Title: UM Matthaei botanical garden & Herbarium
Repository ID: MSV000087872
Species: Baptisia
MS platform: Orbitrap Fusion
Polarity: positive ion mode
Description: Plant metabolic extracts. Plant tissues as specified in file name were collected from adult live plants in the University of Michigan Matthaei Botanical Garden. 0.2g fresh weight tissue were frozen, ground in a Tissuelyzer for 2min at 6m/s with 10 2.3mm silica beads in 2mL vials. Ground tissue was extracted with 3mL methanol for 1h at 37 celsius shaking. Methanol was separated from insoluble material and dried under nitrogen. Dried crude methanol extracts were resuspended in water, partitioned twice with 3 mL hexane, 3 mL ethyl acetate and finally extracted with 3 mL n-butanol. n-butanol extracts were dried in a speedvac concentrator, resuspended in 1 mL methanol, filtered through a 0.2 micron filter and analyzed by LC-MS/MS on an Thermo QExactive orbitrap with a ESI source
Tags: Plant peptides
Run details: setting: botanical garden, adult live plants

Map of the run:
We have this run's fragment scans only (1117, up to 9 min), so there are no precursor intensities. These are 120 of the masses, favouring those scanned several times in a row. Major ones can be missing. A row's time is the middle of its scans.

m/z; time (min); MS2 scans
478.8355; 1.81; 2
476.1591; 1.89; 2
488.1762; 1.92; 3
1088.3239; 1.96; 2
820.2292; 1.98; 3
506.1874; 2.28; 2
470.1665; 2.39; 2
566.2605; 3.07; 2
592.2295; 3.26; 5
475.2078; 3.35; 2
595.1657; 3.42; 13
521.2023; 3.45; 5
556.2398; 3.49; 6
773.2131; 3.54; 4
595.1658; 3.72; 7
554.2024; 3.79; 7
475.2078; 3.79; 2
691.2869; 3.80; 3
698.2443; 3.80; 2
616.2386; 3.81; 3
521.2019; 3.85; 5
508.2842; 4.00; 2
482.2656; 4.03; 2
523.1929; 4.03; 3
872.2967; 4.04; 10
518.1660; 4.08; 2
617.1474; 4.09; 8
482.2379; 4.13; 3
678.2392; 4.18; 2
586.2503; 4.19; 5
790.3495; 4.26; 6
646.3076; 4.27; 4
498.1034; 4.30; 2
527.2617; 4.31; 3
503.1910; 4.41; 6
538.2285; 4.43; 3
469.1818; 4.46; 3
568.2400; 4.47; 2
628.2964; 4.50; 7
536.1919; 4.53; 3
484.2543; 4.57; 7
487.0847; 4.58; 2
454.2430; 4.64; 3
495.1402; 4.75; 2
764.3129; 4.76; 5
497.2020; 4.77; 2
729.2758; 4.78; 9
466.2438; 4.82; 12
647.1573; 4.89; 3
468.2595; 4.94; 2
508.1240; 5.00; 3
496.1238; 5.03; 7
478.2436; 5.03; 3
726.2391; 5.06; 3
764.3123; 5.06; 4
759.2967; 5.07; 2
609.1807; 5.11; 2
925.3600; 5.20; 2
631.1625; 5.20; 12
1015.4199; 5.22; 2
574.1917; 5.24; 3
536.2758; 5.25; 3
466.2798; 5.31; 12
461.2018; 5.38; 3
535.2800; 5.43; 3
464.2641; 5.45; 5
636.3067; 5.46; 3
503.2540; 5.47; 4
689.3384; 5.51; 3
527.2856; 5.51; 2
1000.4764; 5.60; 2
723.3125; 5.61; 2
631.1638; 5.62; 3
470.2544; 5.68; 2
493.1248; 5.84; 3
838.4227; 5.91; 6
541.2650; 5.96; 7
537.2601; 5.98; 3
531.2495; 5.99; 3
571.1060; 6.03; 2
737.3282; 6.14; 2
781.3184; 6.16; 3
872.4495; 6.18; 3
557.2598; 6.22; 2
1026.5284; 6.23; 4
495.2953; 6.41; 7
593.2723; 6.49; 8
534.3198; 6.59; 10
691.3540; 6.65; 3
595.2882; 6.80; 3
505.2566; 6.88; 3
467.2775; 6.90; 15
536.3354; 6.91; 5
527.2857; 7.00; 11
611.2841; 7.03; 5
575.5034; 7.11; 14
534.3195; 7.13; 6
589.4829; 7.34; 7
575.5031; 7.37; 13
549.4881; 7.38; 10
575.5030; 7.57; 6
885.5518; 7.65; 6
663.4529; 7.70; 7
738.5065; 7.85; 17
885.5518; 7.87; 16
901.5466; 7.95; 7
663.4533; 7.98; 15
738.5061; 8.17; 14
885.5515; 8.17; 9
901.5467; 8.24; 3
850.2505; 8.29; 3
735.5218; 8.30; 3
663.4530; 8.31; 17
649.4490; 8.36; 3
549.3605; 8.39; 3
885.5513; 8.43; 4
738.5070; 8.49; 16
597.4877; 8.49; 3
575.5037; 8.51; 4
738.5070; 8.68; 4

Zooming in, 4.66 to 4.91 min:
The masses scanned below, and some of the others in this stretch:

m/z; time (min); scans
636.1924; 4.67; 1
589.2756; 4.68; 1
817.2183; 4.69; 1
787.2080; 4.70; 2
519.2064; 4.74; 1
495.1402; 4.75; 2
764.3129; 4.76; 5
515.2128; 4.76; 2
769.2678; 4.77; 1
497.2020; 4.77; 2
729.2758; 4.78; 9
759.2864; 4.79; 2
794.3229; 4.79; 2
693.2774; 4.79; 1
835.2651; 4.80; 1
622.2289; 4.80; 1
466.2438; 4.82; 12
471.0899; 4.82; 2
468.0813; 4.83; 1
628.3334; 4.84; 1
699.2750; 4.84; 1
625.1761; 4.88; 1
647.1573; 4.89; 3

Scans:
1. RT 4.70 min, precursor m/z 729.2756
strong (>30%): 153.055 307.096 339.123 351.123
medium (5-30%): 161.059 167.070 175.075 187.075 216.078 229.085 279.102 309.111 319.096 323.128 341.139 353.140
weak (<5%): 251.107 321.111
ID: The ion is C37H45O15+.
Peak assignments: 153.055 = C8H9O3+; 161.059 = C10H9O2+; 167.070 = C9H11O3+; 175.075 = C11H11O2+; 187.075 = C12H11O2+; 229.085 = C14H13O3+; 251.107 = C17H15O2+; 279.102 = C18H15O3+; 307.096 = C19H15O4+; 309.111 = C19H17O4+; 319.096 = C20H15O4+; 321.111 = C20H17O4+; 323.128 = C20H19O4+; 339.123 = C20H19O5+; 341.139 = C20H21O5+; 351.123 = C21H19O5+; 353.140 = C21H21O5+

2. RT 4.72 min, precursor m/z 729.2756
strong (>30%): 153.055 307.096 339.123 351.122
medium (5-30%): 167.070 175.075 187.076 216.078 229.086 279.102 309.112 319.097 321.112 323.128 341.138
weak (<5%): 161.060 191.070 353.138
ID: The ion is C37H45O15+.
Peak assignments: 153.055 = C8H9O3+; 161.060 = C10H9O2+; 167.070 = C9H11O3+; 175.075 = C11H11O2+; 187.076 = C12H11O2+; 191.070 = C11H11O3+; 229.086 = C14H13O3+; 279.102 = C18H15O3+; 307.096 = C19H15O4+; 309.112 = C19H17O4+; 319.097 = C20H15O4+; 321.112 = C20H17O4+; 323.128 = C20H19O4+; 339.123 = C20H19O5+; 341.138 = C20H21O5+; 351.122 = C21H19O5+; 353.138 = C21H21O5+

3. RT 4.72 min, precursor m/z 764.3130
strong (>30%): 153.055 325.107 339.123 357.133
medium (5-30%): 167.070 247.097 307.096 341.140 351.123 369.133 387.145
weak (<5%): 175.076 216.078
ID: Likely formula C37H46O16 ([M+NH4]+, ion C37H50NO16+). Class: 2-arylbenzofuran flavonoids.
Possible structures for C37H46O16 [M+NH4]+ (probability): COc1cc(C(O)C(CO)Oc2c(OC)cc(C3Oc4c(OC)cc(C=CCO)cc4C3COC3OC(CO)C(O)C(O)C3O)cc2OC)ccc1O: 13%; COc1cc(C(O)C(CO)Oc2c(OC)cc(C3Oc4c(OC)cc(C=CCO)cc4C3CO)cc2OC)ccc1OC1OC(CO)C(O)C(O)C1O (in silico): 3%; none of these: 84%
Peak assignments: 153.055 = C8H9O3+; 167.070 = C9H11O3+; 175.076 = C11H11O2+; 247.097 = C14H15O4+; 307.096 = C19H15O4+; 325.107 = C19H17O5+; 339.123 = C20H19O5+; 341.140 = C20H21O5+; 351.123 = C21H19O5+; 357.133 = C20H21O6+; 369.133 = C21H21O6+; 387.145 = C21H23O7+

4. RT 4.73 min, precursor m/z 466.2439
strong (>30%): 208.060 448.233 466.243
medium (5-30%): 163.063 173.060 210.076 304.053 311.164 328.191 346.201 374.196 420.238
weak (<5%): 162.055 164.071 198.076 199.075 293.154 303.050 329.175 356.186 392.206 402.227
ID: Likely formula C24H35NO8 ([M+H]+, ion C24H36NO8+).
Peak assignments: 162.055 = C9H8NO2+; 163.063 = C9H9NO2+•; 164.071 = C9H10NO2+; 173.060 = C11H9O2+; 198.076 = C9H12NO4+; 199.075 = C13H11O2+; 208.060 = C10H10NO4+; 210.076 = C10H12NO4+; 328.191 = C20H26NO3+; 329.175 = C20H25O4+; 346.201 = C20H28NO4+; 356.186 = C21H26NO4+; 374.196 = C21H28NO5+; 392.206 = C21H30NO6+; 402.227 = C23H32NO5+; 420.238 = C23H34NO6+; 448.233 = C24H34NO7+; 466.243 = C24H36NO8+ precursor

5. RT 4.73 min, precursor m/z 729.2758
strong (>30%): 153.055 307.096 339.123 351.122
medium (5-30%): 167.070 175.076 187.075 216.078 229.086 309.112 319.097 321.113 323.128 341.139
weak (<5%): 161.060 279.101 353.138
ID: Elutes with scan 3, and the two masses fit one molecule, C37H46O16, as [M+NH4]+ there and [M+H-H2O]+ here. The ion is then C37H45O15+.
Peak assignments: 153.055 = C8H9O3+; 161.060 = C10H9O2+; 167.070 = C9H11O3+; 175.076 = C11H11O2+; 187.075 = C12H11O2+; 229.086 = C14H13O3+; 279.101 = C18H15O3+; 307.096 = C19H15O4+; 309.112 = C19H17O4+; 319.097 = C20H15O4+; 321.113 = C20H17O4+; 323.128 = C20H19O4+; 339.123 = C20H19O5+; 341.139 = C20H21O5+; 351.122 = C21H19O5+; 353.138 = C21H21O5+

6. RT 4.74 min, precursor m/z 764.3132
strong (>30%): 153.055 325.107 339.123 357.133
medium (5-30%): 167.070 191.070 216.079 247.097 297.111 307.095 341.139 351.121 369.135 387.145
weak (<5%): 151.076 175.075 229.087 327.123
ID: Likely formula C37H46O16 ([M+NH4]+, ion C37H50NO16+). Class: 2-arylbenzofuran flavonoids.
Possible structures for C37H46O16 [M+NH4]+ (probability): COc1cc(C(O)C(CO)Oc2c(OC)cc(C3Oc4c(OC)cc(C=CCO)cc4C3COC3OC(CO)C(O)C(O)C3O)cc2OC)ccc1O: 13%; COc1cc(C(O)C(CO)Oc2c(OC)cc(C3Oc4c(OC)cc(C=CCO)cc4C3CO)cc2OC)ccc1OC1OC(CO)C(O)C(O)C1O (in silico): 3%; none of these: 84%
Peak assignments: 151.076 = C9H11O2+; 153.055 = C8H9O3+; 167.070 = C9H11O3+; 175.075 = C11H11O2+; 191.070 = C11H11O3+; 229.087 = C14H13O3+; 247.097 = C14H15O4+; 325.107 = C19H17O5+; 327.123 = C19H19O5+; 339.123 = C20H19O5+; 341.139 = C20H21O5+; 357.133 = C20H21O6+; 369.135 = C24H19NO3+•; 387.145 = C21H23O7+

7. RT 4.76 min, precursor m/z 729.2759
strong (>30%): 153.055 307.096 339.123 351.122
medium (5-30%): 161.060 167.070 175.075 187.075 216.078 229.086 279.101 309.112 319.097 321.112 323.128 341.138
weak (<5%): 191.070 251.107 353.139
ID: Appears at about the same time as scan 3, and together they fit one molecule, C37H46O16, as [M+NH4]+ there and [M+H-H2O]+ here. So this ion is probably C37H45O15+.
Peak assignments: 153.055 = C8H9O3+; 161.060 = C10H9O2+; 167.070 = C9H11O3+; 175.075 = C11H11O2+; 187.075 = C12H11O2+; 191.070 = C11H11O3+; 229.086 = C14H13O3+; 251.107 = C17H15O2+; 279.101 = C18H15O3+; 307.096 = C19H15O4+; 309.112 = C19H17O4+; 319.097 = C20H15O4+; 321.112 = C20H17O4+; 323.128 = C20H19O4+; 339.123 = C20H19O5+; 341.138 = C20H21O5+; 351.122 = C21H19O5+; 353.139 = C21H21O5+

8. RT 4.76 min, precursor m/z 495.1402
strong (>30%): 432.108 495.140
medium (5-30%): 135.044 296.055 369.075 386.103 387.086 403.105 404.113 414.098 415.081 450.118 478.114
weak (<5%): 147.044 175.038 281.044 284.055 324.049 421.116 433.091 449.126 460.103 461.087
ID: Likely metal adduct ion.

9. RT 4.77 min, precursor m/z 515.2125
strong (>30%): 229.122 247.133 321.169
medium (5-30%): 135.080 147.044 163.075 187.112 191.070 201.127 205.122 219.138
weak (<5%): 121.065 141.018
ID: Likely formula C24H34O12 ([M+H]+, ion C24H35O12+).
Possible structures for C24H34O12 [M+H]+ (probability): CC(C=CC1(O)C(C)=CC(=O)CC1(C)C)=CC(=O)OCC(O)COC1OC(C(=O)O)C(O)C(O)C1O (in silico): 7%; CC(C=CC1(O)C(C)=CC(=O)CC1(C)C)=CC(=O)OCC(CO)OC1OC(C(=O)O)C(O)C(O)C1O (in silico): 3%; none of these: 90%
Peak assignments: 121.065 = C8H9O+; 135.080 = C9H11O+; 141.018 = C6H5O4+; 147.044 = C9H7O2+; 163.075 = C10H11O2+; 187.112 = C13H15O+; 191.070 = C11H11O3+; 201.127 = C14H17O+; 205.122 = C13H17O2+; 219.138 = C14H19O2+; 229.122 = C15H17O2+; 247.133 = C15H19O3+; 321.169 = C18H25O5+

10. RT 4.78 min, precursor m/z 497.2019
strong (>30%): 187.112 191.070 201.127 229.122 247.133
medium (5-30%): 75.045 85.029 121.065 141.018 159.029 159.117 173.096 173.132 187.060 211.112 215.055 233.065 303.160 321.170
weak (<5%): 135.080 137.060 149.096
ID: Comes out with scan 9, and together they fit one molecule, C24H34O12, as [M+H]+ there and [M+H-H2O]+ here. So this ion is probably C24H33O11+.
Peak assignments: 75.045 = C3H7O2+; 85.029 = C4H5O2+; 121.065 = C8H9O+; 135.080 = C9H11O+; 137.060 = C8H9O2+; 141.018 = C6H5O4+; 149.096 = C10H13O+; 159.029 = C6H7O5+; 159.117 = C12H15+; 173.096 = C12H13O+; 173.132 = C13H17+; 187.060 = C8H11O5+; 187.112 = C13H15O+; 191.070 = C11H11O3+; 201.127 = C14H17O+; 211.112 = C15H15O+; 215.055 = C9H11O6+; 229.122 = C15H17O2+; 233.065 = C9H13O7+; 247.133 = C15H19O3+; 303.160 = C18H23O4+; 321.170 = C18H25O5+

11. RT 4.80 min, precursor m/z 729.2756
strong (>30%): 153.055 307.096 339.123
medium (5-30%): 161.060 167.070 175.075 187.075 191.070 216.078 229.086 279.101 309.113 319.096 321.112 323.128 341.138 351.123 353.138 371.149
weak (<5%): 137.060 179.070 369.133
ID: Comes out with scan 3, and together they fit one molecule, C37H46O16, as [M+NH4]+ there and [M+H-H2O]+ here. The ion is then C37H45O15+.
Peak assignments: 137.060 = C8H9O2+; 153.055 = C8H9O3+; 161.060 = C10H9O2+; 167.070 = C9H11O3+; 175.075 = C11H11O2+; 179.070 = C10H11O3+; 187.075 = C12H11O2+; 191.070 = C11H11O3+; 229.086 = C14H13O3+; 279.101 = C18H15O3+; 307.096 = C19H15O4+; 309.113 = C19H17O4+; 319.096 = C20H15O4+; 321.112 = C20H17O4+; 323.128 = C20H19O4+; 339.123 = C20H19O5+; 341.138 = C20H21O5+; 351.123 = C21H19O5+; 353.138 = C21H21O5+; 369.133 = C21H21O6+; 371.149 = C21H23O6+

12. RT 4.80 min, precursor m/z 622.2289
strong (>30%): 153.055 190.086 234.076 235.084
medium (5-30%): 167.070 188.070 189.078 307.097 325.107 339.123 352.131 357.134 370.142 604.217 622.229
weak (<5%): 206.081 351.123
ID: Tentative formulas, best first: C33H36NO11+, score 0.78. The first would be C33H35NO11 as [M+H]+. If C33H36NO11+: peaks explained: 604.217 C33H34NO10+, 357.134 C20H21O6+, 351.123 C21H19O5+, 339.123 C20H19O5+, 325.107 C19H17O5+, 307.097 C19H15O4+, 234.076 C12H12NO4+, 206.081 C11H12NO3+, 190.086 C11H12NO2+, 188.070 C11H10NO2+, 167.070 C9H11O3+, 153.055 C8H9O3+. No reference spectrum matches.

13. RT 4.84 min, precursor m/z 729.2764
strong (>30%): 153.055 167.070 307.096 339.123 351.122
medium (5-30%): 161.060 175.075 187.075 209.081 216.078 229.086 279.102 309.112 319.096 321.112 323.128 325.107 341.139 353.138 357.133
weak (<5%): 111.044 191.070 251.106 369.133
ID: Comes out with scan 3, and together they fit one molecule, C37H46O16, as [M+NH4]+ there and [M+H-H2O]+ here. So this ion is probably C37H45O15+.
Peak assignments: 111.044 = C6H7O2+; 153.055 = C8H9O3+; 161.060 = C10H9O2+; 167.070 = C9H11O3+; 175.075 = C11H11O2+; 187.075 = C12H11O2+; 191.070 = C11H11O3+; 209.081 = C11H13O4+; 229.086 = C14H13O3+; 251.106 = C17H15O2+; 279.102 = C18H15O3+; 307.096 = C19H15O4+; 309.112 = C19H17O4+; 319.096 = C20H15O4+; 321.112 = C20H17O4+; 323.128 = C20H19O4+; 325.107 = C19H17O5+; 339.123 = C20H19O5+; 341.139 = C20H21O5+; 351.122 = C21H19O5+; 353.138 = C21H21O5+; 357.133 = C20H21O6+; 369.133 = C21H21O6+

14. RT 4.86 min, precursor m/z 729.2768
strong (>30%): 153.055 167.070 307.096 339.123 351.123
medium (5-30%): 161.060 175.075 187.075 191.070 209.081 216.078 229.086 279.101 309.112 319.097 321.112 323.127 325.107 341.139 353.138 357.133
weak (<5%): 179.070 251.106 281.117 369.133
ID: Elutes with scan 3, and together they fit one molecule, C37H46O16, as [M+NH4]+ there and [M+H-H2O]+ here. So this ion is probably C37H45O15+.
Peak assignments: 153.055 = C8H9O3+; 161.060 = C10H9O2+; 167.070 = C9H11O3+; 175.075 = C11H11O2+; 179.070 = C10H11O3+; 187.075 = C12H11O2+; 191.070 = C11H11O3+; 209.081 = C11H13O4+; 229.086 = C14H13O3+; 251.106 = C17H15O2+; 279.101 = C18H15O3+; 281.117 = C18H17O3+; 307.096 = C19H15O4+; 309.112 = C19H17O4+; 319.097 = C20H15O4+; 321.112 = C20H17O4+; 323.127 = C20H19O4+; 325.107 = C19H17O5+; 339.123 = C20H19O5+; 341.139 = C20H21O5+; 351.123 = C21H19O5+; 353.138 = C21H21O5+; 357.133 = C20H21O6+; 369.133 = C21H21O6+

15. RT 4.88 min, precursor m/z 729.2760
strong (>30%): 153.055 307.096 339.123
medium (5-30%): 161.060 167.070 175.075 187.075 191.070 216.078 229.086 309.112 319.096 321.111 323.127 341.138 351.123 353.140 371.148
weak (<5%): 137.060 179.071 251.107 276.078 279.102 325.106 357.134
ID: Elutes with scan 3, and the two masses fit one molecule, C37H46O16, as [M+NH4]+ there and [M+H-H2O]+ here. The ion is then C37H45O15+.
Peak assignments: 137.060 = C8H9O2+; 153.055 = C8H9O3+; 161.060 = C10H9O2+; 167.070 = C9H11O3+; 175.075 = C11H11O2+; 179.071 = C10H11O3+; 187.075 = C12H11O2+; 191.070 = C11H11O3+; 216.078 = C13H12O3+•; 229.086 = C14H13O3+; 251.107 = C17H15O2+; 279.102 = C18H15O3+; 307.096 = C19H15O4+; 309.112 = C19H17O4+; 319.096 = C20H15O4+; 323.127 = C20H19O4+; 325.106 = C19H17O5+; 339.123 = C20H19O5+; 341.138 = C20H21O5+; 351.123 = C21H19O5+; 353.140 = C21H21O5+; 357.134 = C20H21O6+; 371.148 = C21H23O6+

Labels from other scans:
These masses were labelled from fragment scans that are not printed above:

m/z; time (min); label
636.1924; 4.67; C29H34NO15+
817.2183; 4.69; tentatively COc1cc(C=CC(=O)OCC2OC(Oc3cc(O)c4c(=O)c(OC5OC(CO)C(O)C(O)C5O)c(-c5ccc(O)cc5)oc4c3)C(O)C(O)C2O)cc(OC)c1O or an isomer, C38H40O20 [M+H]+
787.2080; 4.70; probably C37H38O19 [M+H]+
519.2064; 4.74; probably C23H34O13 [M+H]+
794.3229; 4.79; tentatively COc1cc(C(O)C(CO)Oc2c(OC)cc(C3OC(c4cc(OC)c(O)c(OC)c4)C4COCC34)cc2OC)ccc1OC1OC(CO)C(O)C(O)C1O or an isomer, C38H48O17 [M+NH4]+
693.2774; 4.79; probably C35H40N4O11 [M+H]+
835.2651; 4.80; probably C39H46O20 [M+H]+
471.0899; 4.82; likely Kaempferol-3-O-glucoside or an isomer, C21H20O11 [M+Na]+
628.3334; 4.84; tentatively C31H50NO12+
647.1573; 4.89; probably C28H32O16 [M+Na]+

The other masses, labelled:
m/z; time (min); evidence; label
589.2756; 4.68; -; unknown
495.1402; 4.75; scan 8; probably a metal adduct ion
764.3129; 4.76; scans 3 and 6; probably C37H46O16 [M+NH4]+
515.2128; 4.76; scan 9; probably C24H34O12 [M+H]+
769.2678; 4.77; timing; probably [M+Na]+ of the molecule that gives 764.3129 (C37H46O16)
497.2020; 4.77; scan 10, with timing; probably [M+H-H2O]+ of the molecule that gives 515.2128 (C24H34O12)
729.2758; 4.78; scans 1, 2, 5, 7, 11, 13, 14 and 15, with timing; probably [M+H-H2O]+ of the molecule that gives 764.3129 (C37H46O16)
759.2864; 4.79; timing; probably [M+H-H2O]+ of the molecule that gives 794.3229 (C38H48O17)
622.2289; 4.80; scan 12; unknown
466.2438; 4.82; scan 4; probably C24H35NO8 [M+H]+
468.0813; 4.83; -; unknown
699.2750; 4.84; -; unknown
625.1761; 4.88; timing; probably [M+H]+ of the molecule that gives 647.1573 (C28H32O16)

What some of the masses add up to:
- At 4.76 min, 3 masses probably come from one molecule, C37H46O16: 764.3129 [M+NH4]+, 769.2678 [M+Na]+ and 729.2758 [M+H-H2O]+.
- At 4.76 min, 2 masses probably come from one molecule, C24H34O12: 515.2128 [M+H]+ and 497.2020 [M+H-H2O]+.
- At 4.79 min, 2 masses probably come from one molecule, tentatively COc1cc(C(O)C(CO)Oc2c(OC)cc(C3OC(c4cc(OC)c(O)c(OC)c4)C4COCC34)cc2OC)ccc1OC1OC(CO)C(O)C(O)C1O or an isomer (C38H48O17): 794.3229 [M+NH4]+ and 759.2864 [M+H-H2O]+.
- At 4.89 min, 2 masses probably come from one molecule, C28H32O16: 647.1573 [M+Na]+ and 625.1761 [M+H]+.